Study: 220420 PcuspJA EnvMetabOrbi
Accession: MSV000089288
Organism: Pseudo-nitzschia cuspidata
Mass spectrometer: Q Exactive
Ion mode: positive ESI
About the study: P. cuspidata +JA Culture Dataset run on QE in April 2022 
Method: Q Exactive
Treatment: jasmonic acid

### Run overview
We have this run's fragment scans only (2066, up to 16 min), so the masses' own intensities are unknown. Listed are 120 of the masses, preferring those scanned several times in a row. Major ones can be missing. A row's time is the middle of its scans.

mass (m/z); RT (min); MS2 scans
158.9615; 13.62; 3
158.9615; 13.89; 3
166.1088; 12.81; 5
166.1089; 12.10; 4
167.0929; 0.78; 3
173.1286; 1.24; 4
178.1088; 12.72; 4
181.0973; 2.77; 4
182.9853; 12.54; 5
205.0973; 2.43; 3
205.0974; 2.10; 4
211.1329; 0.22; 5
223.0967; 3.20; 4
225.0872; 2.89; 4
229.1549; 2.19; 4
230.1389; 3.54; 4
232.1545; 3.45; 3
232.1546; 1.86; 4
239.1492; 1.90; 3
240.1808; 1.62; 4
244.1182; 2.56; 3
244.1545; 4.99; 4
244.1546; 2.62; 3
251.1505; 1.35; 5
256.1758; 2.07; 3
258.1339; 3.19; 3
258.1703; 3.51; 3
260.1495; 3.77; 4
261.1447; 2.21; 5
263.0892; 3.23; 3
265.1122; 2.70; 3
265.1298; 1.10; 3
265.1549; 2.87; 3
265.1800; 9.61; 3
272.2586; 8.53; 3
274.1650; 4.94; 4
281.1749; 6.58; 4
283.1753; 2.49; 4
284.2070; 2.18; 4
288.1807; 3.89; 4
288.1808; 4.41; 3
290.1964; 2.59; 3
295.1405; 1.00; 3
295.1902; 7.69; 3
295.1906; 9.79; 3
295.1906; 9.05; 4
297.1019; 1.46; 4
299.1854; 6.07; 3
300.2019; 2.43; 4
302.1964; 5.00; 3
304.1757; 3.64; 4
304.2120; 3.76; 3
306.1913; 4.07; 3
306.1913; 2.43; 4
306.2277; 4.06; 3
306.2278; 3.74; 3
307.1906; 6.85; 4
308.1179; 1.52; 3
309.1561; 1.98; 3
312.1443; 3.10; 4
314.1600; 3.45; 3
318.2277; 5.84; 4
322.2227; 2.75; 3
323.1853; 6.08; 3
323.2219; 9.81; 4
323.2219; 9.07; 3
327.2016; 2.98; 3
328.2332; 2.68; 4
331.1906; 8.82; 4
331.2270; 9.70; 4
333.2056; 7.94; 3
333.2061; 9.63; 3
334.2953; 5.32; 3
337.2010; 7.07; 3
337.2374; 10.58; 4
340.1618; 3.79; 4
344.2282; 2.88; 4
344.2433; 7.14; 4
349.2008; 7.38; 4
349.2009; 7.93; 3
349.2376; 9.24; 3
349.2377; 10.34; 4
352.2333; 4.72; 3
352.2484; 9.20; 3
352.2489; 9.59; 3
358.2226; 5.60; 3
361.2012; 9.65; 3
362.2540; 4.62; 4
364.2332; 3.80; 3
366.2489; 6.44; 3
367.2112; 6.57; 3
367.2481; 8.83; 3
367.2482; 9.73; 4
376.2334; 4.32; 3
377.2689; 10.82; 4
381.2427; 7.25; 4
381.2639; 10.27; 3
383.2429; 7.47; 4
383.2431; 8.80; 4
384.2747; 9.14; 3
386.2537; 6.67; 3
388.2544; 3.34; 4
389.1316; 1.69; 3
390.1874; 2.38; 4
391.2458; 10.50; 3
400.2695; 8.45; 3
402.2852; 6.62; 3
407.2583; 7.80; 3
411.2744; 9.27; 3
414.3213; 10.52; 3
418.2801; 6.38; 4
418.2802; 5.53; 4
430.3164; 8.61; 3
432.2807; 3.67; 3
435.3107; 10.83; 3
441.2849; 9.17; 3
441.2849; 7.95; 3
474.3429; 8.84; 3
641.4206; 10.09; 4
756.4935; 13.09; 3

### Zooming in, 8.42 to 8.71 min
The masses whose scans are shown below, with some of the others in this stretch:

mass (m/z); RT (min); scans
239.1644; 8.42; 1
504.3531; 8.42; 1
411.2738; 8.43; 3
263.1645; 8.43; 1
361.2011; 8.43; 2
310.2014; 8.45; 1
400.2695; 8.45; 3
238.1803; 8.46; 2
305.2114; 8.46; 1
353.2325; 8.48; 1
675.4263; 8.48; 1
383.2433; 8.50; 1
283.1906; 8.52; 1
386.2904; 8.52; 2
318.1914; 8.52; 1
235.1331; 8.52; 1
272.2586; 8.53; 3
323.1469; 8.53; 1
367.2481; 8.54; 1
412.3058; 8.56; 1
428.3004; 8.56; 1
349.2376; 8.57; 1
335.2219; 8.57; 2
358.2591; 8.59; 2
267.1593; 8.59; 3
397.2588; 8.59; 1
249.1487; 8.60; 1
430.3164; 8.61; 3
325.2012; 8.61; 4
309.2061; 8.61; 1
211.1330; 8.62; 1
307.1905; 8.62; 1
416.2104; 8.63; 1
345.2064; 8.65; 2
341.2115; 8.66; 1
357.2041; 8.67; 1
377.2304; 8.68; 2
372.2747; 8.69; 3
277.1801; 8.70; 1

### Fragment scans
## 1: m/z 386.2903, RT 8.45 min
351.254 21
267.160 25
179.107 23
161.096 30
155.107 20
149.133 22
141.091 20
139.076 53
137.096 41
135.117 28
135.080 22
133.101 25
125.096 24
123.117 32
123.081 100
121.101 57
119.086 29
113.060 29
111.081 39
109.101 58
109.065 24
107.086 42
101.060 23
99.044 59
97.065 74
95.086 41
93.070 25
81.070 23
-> C21H40NO5+; most likely C21H36O5 as [M+NH4]+. No structure assigned.
Assigned peaks:
- 81.070 C6H9+
- 93.070 C7H9+
- 95.086 C7H11+
- 97.065 C6H9O+
- 99.044 C5H7O2+
- 101.060 C5H9O2+
- 107.086 C8H11+
- 109.065 C7H9O+
- 109.101 C8H13+
- 111.081 C7H11O+
- 113.060 C6H9O2+
- 119.086 C9H11+
- 123.117 C9H15+
- 125.096 C8H13O+
- 135.080 C9H11O+
- 135.117 C10H15+
- 139.076 C8H11O2+
- 141.091 C8H13O2+
- 149.133 C11H17+
- 155.107 C9H15O2+
- 161.096 C11H13O+
- 179.107 C11H15O2+
- 351.254 C21H35O4+ loss of H2O + NH3

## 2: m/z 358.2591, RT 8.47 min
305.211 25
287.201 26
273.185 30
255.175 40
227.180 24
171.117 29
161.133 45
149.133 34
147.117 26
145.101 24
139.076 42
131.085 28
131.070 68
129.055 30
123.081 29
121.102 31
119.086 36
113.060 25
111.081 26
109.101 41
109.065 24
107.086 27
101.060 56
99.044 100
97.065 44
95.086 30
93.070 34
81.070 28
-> The ion is C19H36NO5+.
Assigned peaks:
- 81.070 C6H9+
- 93.070 C7H9+
- 95.086 C7H11+
- 97.065 C6H9O+
- 99.044 C5H7O2+
- 101.060 C5H9O2+
- 107.086 C8H11+
- 109.065 C7H9O+
- 109.101 C8H13+
- 111.081 C7H11O+
- 113.060 C6H9O2+
- 119.086 C9H11+
- 129.055 C6H9O3+
- 131.070 C6H11O3+
- 131.085 C10H11+
- 139.076 C8H11O2+
- 145.101 C11H13+
- 147.117 C11H15+
- 149.133 C11H17+
- 161.133 C12H17+
- 171.117 C13H15+
- 227.180 C17H23+
- 255.175 C18H23O+
- 273.185 C18H25O2+
- 287.201 C19H27O2+
- 305.211 C19H29O3+ loss of 2 H2O + NH3

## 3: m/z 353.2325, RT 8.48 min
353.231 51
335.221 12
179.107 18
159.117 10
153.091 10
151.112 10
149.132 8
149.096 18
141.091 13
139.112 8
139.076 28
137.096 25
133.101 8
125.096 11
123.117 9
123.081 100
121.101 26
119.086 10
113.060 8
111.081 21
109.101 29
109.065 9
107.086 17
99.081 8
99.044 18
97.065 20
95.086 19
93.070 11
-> The ion is C20H33O5+.
Assigned peaks:
- 93.070 C7H9+
- 95.086 C7H11+
- 97.065 C6H9O+
- 99.044 C5H7O2+
- 99.081 C6H11O+
- 107.086 C8H11+
- 109.065 C7H9O+
- 109.101 C8H13+
- 111.081 C7H11O+
- 113.060 C6H9O2+
- 119.086 C9H11+
- 123.117 C9H15+
- 125.096 C8H13O+
- 139.076 C8H11O2+
- 139.112 C9H15O+
- 141.091 C8H13O2+
- 149.096 C10H13O+
- 149.132 C11H17+
- 151.112 C10H15O+
- 153.091 C9H13O2+
- 179.107 C11H15O2+
- 335.221 C20H31O4+ loss of H2O
- 353.231 C20H33O5+ precursor

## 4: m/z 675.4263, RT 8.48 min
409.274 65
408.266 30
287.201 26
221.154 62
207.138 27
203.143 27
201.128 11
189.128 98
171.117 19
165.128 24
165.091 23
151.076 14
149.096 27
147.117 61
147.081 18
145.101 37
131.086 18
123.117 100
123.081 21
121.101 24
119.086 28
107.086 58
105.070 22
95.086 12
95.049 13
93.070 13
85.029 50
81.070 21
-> Ranked ion formulas (unconfirmed): C42H59O7+, score 0.78. Top candidate: [M+H]+ of C42H58O7. Assuming C42H59O7+: assigned product ions: 409.274 C27H37O3+, 287.201 C19H27O2+, 221.154 C14H21O2+, 207.138 C13H19O2+, 203.143 C14H19O+, 201.128 C14H17O+, 189.128 C13H17O+, 171.117 C13H15+, 165.128 C11H17O+, 165.091 C10H13O2+, 151.076 C9H11O2+, 149.096 C10H13O+, 147.117 C11H15+, 147.081 C10H11O+, 145.101 C11H13+, 131.086 C10H11+, 123.117 C9H15+, 119.086 C9H11+, 107.086 C8H11+, 105.070 C8H9+, 95.086 C7H11+, 95.049 C6H7O+, 93.070 C7H9+, 85.029 C4H5O2+, 81.070 C6H9+.

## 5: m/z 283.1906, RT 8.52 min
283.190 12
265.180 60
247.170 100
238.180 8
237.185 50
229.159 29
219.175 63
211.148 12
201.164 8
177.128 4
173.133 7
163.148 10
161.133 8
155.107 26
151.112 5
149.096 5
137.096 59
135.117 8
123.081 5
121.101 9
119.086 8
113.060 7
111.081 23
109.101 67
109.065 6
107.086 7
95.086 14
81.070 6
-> The ion is C16H27O4+.
Assigned peaks:
- 81.070 C6H9+
- 95.086 C7H11+
- 107.086 C8H11+
- 109.065 C7H9O+
- 109.101 C8H13+
- 111.081 C7H11O+
- 113.060 C6H9O2+
- 119.086 C9H11+
- 135.117 C10H15+
- 149.096 C10H13O+
- 151.112 C10H15O+
- 155.107 C9H15O2+
- 161.133 C12H17+
- 163.148 C12H19+
- 173.133 C13H17+
- 177.128 C12H17O+
- 201.164 C15H21+
- 211.148 C16H19+
- 219.175 C15H23O+ loss of CH2O2 + H2O
- 229.159 C16H21O+ loss of 3 H2O
- 237.185 C15H25O2+ loss of CH2O2
- 247.170 C16H23O2+ loss of 2 H2O
- 265.180 C16H25O3+ loss of H2O
- 283.190 C16H27O4+ precursor

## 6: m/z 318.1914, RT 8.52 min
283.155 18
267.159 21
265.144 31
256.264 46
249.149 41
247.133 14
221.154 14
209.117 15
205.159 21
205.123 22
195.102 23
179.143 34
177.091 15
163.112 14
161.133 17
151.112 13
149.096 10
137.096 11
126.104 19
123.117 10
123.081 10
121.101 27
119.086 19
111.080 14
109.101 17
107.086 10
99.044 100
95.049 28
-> The ion is C15H28NO6+. Another ion of the same compound would help confirm this.
Assigned peaks:
- 95.049 C6H7O+
- 99.044 C5H7O2+
- 107.086 C8H11+
- 109.101 C8H13+
- 111.080 C7H11O+
- 119.086 C9H11+
- 123.117 C9H15+
- 149.096 C10H13O+
- 151.112 C10H15O+
- 161.133 C12H17+
- 163.112 C11H15O+
- 179.143 C12H19O+
- 205.123 C13H17O2+
- 205.159 C14H21O+
- 209.117 C12H17O3+
- 221.154 C14H21O2+
- 247.133 C15H19O3+
- 265.144 C15H21O4+ loss of 2 H2O + NH3
- 283.155 C15H23O5+ loss of H2O + NH3

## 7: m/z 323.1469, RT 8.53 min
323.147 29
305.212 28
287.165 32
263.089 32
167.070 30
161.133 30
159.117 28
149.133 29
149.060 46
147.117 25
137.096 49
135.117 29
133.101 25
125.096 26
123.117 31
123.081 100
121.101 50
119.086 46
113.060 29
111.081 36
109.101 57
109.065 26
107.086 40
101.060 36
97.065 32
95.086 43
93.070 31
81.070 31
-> Tentative composition C15H24NaO6+. Another ion of the same compound would help confirm this.
Assigned peaks:
- 81.070 C6H9+
- 93.070 C7H9+
- 95.086 C7H11+
- 97.065 C6H9O+
- 101.060 C5H9O2+
- 107.086 C8H11+
- 109.065 C7H9O+
- 109.101 C8H13+
- 111.081 C7H11O+
- 113.060 C6H9O2+
- 119.086 C9H11+
- 123.117 C9H15+
- 125.096 C8H13O+
- 135.117 C10H15+
- 147.117 C11H15+
- 149.060 C9H9O2+
- 149.133 C11H17+
- 161.133 C12H17+
- 167.070 C9H11O3+
- 263.089 C12H16NaO5+ loss of C3H8O
- 323.147 C15H24NaO6+ precursor

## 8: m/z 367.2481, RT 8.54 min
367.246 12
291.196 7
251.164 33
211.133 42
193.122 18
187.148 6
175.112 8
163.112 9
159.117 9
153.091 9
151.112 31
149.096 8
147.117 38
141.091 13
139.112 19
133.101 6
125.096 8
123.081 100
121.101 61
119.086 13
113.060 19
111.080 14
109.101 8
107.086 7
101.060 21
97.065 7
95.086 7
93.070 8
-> The ion is C21H35O5+.
Assigned peaks:
- 93.070 C7H9+
- 95.086 C7H11+
- 97.065 C6H9O+
- 101.060 C5H9O2+
- 107.086 C8H11+
- 109.101 C8H13+
- 111.080 C7H11O+
- 113.060 C6H9O2+
- 119.086 C9H11+
- 125.096 C8H13O+
- 139.112 C9H15O+
- 141.091 C8H13O2+
- 147.117 C11H15+
- 149.096 C10H13O+
- 151.112 C10H15O+
- 153.091 C9H13O2+
- 163.112 C11H15O+
- 175.112 C12H15O+
- 187.148 C14H19+
- 193.122 C12H17O2+
- 211.133 C12H19O3+
- 251.164 C15H23O3+
- 291.196 C18H27O3+ loss of C3H8O2
- 367.246 C21H35O5+ precursor

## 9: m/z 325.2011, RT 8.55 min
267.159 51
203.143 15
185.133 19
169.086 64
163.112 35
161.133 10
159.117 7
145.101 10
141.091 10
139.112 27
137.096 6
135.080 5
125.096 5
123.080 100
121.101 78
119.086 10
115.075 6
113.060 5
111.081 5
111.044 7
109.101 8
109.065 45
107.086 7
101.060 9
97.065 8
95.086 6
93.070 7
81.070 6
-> The ion is C18H29O5+.
Assigned peaks:
- 81.070 C6H9+
- 93.070 C7H9+
- 95.086 C7H11+
- 97.065 C6H9O+
- 101.060 C5H9O2+
- 107.086 C8H11+
- 109.065 C7H9O+
- 109.101 C8H13+
- 111.044 C6H7O2+
- 111.081 C7H11O+
- 113.060 C6H9O2+
- 115.075 C6H11O2+
- 119.086 C9H11+
- 125.096 C8H13O+
- 135.080 C9H11O+
- 139.112 C9H15O+
- 141.091 C8H13O2+
- 145.101 C11H13+
- 161.133 C12H17+
- 163.112 C11H15O+
- 169.086 C9H13O3+
- 203.143 C14H19O+
- 267.159 C15H23O4+ loss of C3H6O

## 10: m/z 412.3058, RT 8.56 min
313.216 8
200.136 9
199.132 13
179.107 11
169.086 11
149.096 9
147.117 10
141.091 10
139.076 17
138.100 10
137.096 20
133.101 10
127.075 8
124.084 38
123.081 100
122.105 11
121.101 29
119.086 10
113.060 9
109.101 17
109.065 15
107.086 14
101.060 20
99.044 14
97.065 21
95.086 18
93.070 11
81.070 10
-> C23H42NO5+; most likely C23H38O5 as [M+NH4]+. No structure assigned.
Assigned peaks:
- 81.070 C6H9+
- 93.070 C7H9+
- 95.086 C7H11+
- 97.065 C6H9O+
- 99.044 C5H7O2+
- 101.060 C5H9O2+
- 107.086 C8H11+
- 109.065 C7H9O+
- 109.101 C8H13+
- 113.060 C6H9O2+
- 119.086 C9H11+
- 127.075 C7H11O2+
- 139.076 C8H11O2+
- 141.091 C8H13O2+
- 147.117 C11H15+
- 149.096 C10H13O+
- 169.086 C9H13O3+
- 179.107 C11H15O2+
- 313.216 C21H29O2+

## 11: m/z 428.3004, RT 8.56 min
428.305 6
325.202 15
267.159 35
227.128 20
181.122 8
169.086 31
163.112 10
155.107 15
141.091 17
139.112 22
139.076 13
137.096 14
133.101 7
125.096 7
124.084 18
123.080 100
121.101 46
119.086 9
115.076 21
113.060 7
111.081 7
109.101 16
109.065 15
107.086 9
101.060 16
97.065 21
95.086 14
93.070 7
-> C23H42NO6+; most likely C23H38O6 as [M+NH4]+. No structure assigned.
Assigned peaks:
- 93.070 C7H9+
- 95.086 C7H11+
- 97.065 C6H9O+
- 101.060 C5H9O2+
- 107.086 C8H11+
- 109.065 C7H9O+
- 109.101 C8H13+
- 111.081 C7H11O+
- 113.060 C6H9O2+
- 115.076 C6H11O2+
- 119.086 C9H11+
- 125.096 C8H13O+
- 139.076 C8H11O2+
- 139.112 C9H15O+
- 141.091 C8H13O2+
- 155.107 C9H15O2+
- 163.112 C11H15O+
- 169.086 C9H13O3+
- 181.122 C11H17O2+
- 227.128 C12H19O4+
- 267.159 C15H23O4+
- 325.202 C18H29O5+
- 428.305 C23H42NO6+ precursor

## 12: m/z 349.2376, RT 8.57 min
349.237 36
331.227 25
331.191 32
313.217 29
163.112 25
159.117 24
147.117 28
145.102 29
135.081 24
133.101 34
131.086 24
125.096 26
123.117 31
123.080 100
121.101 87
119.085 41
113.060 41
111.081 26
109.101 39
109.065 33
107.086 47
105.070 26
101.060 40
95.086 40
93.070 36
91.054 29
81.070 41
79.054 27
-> The ion is C21H33O4+.
Assigned peaks:
- 79.054 C6H7+
- 81.070 C6H9+
- 91.054 C7H7+
- 93.070 C7H9+
- 95.086 C7H11+
- 101.060 C5H9O2+
- 105.070 C8H9+
- 107.086 C8H11+
- 109.065 C7H9O+
- 109.101 C8H13+
- 111.081 C7H11O+
- 113.060 C6H9O2+
- 119.085 C9H11+
- 123.117 C9H15+
- 125.096 C8H13O+
- 131.086 C10H11+
- 135.081 C9H11O+
- 145.102 C11H13+
- 147.117 C11H15+
- 163.112 C11H15O+
- 313.217 C21H29O2+ loss of 2 H2O
- 331.227 C21H31O3+ loss of H2O
- 349.237 C21H33O4+ precursor

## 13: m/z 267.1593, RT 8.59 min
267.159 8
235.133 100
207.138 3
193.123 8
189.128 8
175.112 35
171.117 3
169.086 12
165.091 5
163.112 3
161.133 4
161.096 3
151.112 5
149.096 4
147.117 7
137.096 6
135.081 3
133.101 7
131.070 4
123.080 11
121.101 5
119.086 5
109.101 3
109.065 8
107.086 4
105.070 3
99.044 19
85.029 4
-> The ion is C15H23O4+.
Assigned peaks:
- 85.029 C4H5O2+
- 99.044 C5H7O2+
- 109.065 C7H9O+
- 119.086 C9H11+
- 131.070 C6H11O3+
- 147.117 C11H15+
- 151.112 C10H15O+
- 165.091 C10H13O2+
- 169.086 C9H13O3+ loss of C6H10O
- 175.112 C12H15O+ loss of C3H8O3
- 189.128 C13H17O+ loss of C2H6O3
- 193.123 C12H17O2+ loss of C3H6O2
- 235.133 C14H19O3+ loss of CH4O
- 267.159 C15H23O4+ precursor

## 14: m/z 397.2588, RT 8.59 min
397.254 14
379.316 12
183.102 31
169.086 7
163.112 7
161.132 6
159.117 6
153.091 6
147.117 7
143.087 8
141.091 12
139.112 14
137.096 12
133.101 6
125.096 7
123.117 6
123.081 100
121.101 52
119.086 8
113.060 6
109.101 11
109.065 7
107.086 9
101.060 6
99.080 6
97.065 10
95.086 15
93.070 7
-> The ion is C22H37O6+.
Assigned peaks:
- 93.070 C7H9+
- 95.086 C7H11+
- 97.065 C6H9O+
- 99.080 C6H11O+
- 101.060 C5H9O2+
- 107.086 C8H11+
- 109.065 C7H9O+
- 109.101 C8H13+
- 113.060 C6H9O2+
- 119.086 C9H11+
- 123.117 C9H15+
- 125.096 C8H13O+
- 139.112 C9H15O+
- 141.091 C8H13O2+
- 147.117 C11H15+
- 153.091 C9H13O2+
- 161.132 C12H17+
- 163.112 C11H15O+
- 169.086 C9H13O3+
- 183.102 C10H15O3+

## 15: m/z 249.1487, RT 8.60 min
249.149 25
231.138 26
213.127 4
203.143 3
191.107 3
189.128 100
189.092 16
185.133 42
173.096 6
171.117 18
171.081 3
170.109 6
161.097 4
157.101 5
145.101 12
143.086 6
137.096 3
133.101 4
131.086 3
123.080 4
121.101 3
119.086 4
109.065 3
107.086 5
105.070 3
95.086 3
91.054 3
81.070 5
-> The ion is C15H21O3+.
Assigned peaks:
- 81.070 C6H9+
- 107.086 C8H11+
- 143.086 C11H11+
- 145.101 C11H13+
- 157.101 C12H13+ loss of C3H8O3
- 171.117 C13H15+ loss of C2H6O3
- 173.096 C12H13O+ loss of C3H8O2
- 185.133 C14H17+ loss of CH2O2 + H2O
- 189.092 C12H13O2+ loss of C3H8O
- 189.128 C13H17O+ loss of C2H4O2
- 231.138 C15H19O2+ loss of H2O
- 249.149 C15H21O3+ precursor

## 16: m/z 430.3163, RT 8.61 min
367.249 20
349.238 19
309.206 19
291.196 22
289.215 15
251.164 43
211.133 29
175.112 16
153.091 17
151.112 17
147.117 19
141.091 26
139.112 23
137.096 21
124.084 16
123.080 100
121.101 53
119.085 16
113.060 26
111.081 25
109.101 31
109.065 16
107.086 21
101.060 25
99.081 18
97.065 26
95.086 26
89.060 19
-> Tentative composition C23H44NO6+. Another ion of the same compound would help confirm this.
Assigned peaks:
- 95.086 C7H11+
- 97.065 C6H9O+
- 99.081 C6H11O+
- 101.060 C5H9O2+
- 107.086 C8H11+
- 109.065 C7H9O+
- 109.101 C8H13+
- 111.081 C7H11O+
- 113.060 C6H9O2+
- 119.085 C9H11+
- 139.112 C9H15O+
- 141.091 C8H13O2+
- 147.117 C11H15+
- 151.112 C10H15O+
- 153.091 C9H13O2+
- 175.112 C12H15O+
- 211.133 C12H19O3+
- 349.238 C21H33O4+
- 367.249 C21H35O5+

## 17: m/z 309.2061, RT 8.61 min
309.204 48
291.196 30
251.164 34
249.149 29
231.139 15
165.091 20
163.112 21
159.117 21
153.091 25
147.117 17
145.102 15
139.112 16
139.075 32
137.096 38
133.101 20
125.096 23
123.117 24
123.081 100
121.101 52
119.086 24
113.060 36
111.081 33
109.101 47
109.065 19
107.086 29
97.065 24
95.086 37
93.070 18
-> The ion is C18H29O4+.
Assigned peaks:
- 93.070 C7H9+
- 95.086 C7H11+
- 97.065 C6H9O+
- 107.086 C8H11+
- 109.065 C7H9O+
- 109.101 C8H13+
- 111.081 C7H11O+
- 113.060 C6H9O2+
- 119.086 C9H11+
- 123.117 C9H15+
- 125.096 C8H13O+
- 139.075 C8H11O2+
- 139.112 C9H15O+
- 145.102 C11H13+
- 147.117 C11H15+
- 153.091 C9H13O2+
- 163.112 C11H15O+
- 165.091 C10H13O2+
- 231.139 C15H19O2+
- 249.149 C15H21O3+ loss of C3H8O
- 251.164 C15H23O3+ loss of C3H6O
- 291.196 C18H27O3+ loss of H2O
- 309.204 C18H29O4+ precursor

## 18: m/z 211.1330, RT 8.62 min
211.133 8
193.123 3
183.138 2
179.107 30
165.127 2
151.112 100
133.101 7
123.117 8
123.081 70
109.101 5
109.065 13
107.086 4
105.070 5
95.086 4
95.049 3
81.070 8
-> The ion is C12H19O3+.
Assigned peaks:
- 81.070 C6H9+
- 95.086 C7H11+
- 105.070 C8H9+
- 107.086 C8H11+
- 109.065 C7H9O+
- 109.101 C8H13+
- 123.117 C9H15+ loss of C3H4O3
- 151.112 C10H15O+ loss of C2H4O2
- 179.107 C11H15O2+ loss of CH4O
- 211.133 C12H19O3+ precursor

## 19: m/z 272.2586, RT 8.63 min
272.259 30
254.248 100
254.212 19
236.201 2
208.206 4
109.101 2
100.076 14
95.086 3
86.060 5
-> C16H34NO2+; most likely C16H33NO2 as [M+H]+. No structure assigned.
Assigned peaks:
- 86.060 C4H8NO+
- 100.076 C5H10NO+
- 208.206 C14H26N+
- 254.248 C16H32NO+ loss of H2O
- 272.259 C16H34NO2+ precursor

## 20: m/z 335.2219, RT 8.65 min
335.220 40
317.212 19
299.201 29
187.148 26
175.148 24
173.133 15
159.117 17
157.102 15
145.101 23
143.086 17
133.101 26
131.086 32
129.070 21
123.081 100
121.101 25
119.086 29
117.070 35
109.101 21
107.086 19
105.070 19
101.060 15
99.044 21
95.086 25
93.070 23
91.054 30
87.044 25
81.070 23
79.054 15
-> The ion is C20H31O4+.
Assigned peaks:
- 79.054 C6H7+
- 81.070 C6H9+
- 87.044 C4H7O2+
- 91.054 C7H7+
- 93.070 C7H9+
- 95.086 C7H11+
- 99.044 C5H7O2+
- 101.060 C5H9O2+
- 105.070 C8H9+
- 107.086 C8H11+
- 109.101 C8H13+
- 117.070 C9H9+
- 119.086 C9H11+
- 129.070 C10H9+
- 131.086 C10H11+
- 143.086 C11H11+
- 145.101 C11H13+
- 157.102 C12H13+
- 173.133 C13H17+
- 175.148 C13H19+
- 187.148 C14H19+
- 299.201 C20H27O2+ loss of 2 H2O
- 317.212 C20H29O3+ loss of H2O
- 335.220 C20H31O4+ precursor

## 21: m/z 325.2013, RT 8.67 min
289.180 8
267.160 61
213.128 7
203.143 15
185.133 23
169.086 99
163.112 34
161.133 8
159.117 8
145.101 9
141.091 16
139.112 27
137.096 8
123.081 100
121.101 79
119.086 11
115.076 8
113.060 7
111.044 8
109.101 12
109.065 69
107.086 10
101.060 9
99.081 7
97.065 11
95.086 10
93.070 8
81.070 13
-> The ion is C18H29O5+.
Assigned peaks:
- 81.070 C6H9+
- 93.070 C7H9+
- 95.086 C7H11+
- 97.065 C6H9O+
- 99.081 C6H11O+
- 101.060 C5H9O2+
- 107.086 C8H11+
- 109.065 C7H9O+
- 109.101 C8H13+
- 111.044 C6H7O2+
- 113.060 C6H9O2+
- 115.076 C6H11O2+
- 119.086 C9H11+
- 139.112 C9H15O+
- 141.091 C8H13O2+
- 145.101 C11H13+
- 161.133 C12H17+
- 163.112 C11H15O+
- 169.086 C9H13O3+
- 203.143 C14H19O+
- 213.128 C15H17O+
- 267.160 C15H23O4+ loss of C3H6O
- 289.180 C18H25O3+ loss of 2 H2O

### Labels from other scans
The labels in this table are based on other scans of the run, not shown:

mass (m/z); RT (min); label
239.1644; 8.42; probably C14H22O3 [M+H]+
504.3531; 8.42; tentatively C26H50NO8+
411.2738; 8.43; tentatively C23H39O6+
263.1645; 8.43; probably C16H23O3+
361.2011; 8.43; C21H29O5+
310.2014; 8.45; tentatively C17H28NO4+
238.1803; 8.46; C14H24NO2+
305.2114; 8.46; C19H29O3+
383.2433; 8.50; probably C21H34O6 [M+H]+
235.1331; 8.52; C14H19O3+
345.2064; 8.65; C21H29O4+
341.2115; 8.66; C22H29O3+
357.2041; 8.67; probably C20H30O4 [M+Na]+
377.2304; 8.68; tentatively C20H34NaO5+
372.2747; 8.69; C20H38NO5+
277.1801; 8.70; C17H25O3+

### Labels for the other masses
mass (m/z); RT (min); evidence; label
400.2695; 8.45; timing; probably [M+NH4]+ of the molecule that gives 383.2433 (C21H34O6)
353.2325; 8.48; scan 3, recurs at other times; C20H33O5+ (perhaps background, or a peak's tail)
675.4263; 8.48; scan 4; unknown
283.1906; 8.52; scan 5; C16H27O4+
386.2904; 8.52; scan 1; probably C21H36O5 [M+NH4]+
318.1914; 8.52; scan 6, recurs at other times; probably C15H28NO6+ (perhaps background, or a peak's tail)
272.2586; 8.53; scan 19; probably C16H33NO2 [M+H]+
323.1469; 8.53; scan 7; tentatively C15H24NaO6+
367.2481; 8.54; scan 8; C21H35O5+
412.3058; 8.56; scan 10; probably C23H38O5 [M+NH4]+
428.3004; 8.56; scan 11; probably C23H38O6 [M+NH4]+
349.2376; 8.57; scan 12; C21H33O4+
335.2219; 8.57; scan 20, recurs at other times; C20H31O4+ (perhaps background, or a peak's tail)
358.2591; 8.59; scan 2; C19H36NO5+
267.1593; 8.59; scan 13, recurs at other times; C15H23O4+ (perhaps background, or a peak's tail)
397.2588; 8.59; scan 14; C22H37O6+
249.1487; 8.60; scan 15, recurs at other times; C15H21O3+ (perhaps background, or a peak's tail)
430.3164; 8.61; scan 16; tentatively C23H44NO6+
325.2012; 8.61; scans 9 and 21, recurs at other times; C18H29O5+ (perhaps background, or a peak's tail)
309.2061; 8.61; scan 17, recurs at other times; C18H29O4+ (perhaps background, or a peak's tail)
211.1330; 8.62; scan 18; C12H19O3+
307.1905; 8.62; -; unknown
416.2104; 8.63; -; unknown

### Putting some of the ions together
- At 8.50 min, 2 masses probably come from one molecule, C21H34O6: 383.2433 [M+H]+ and 400.2695 [M+NH4]+.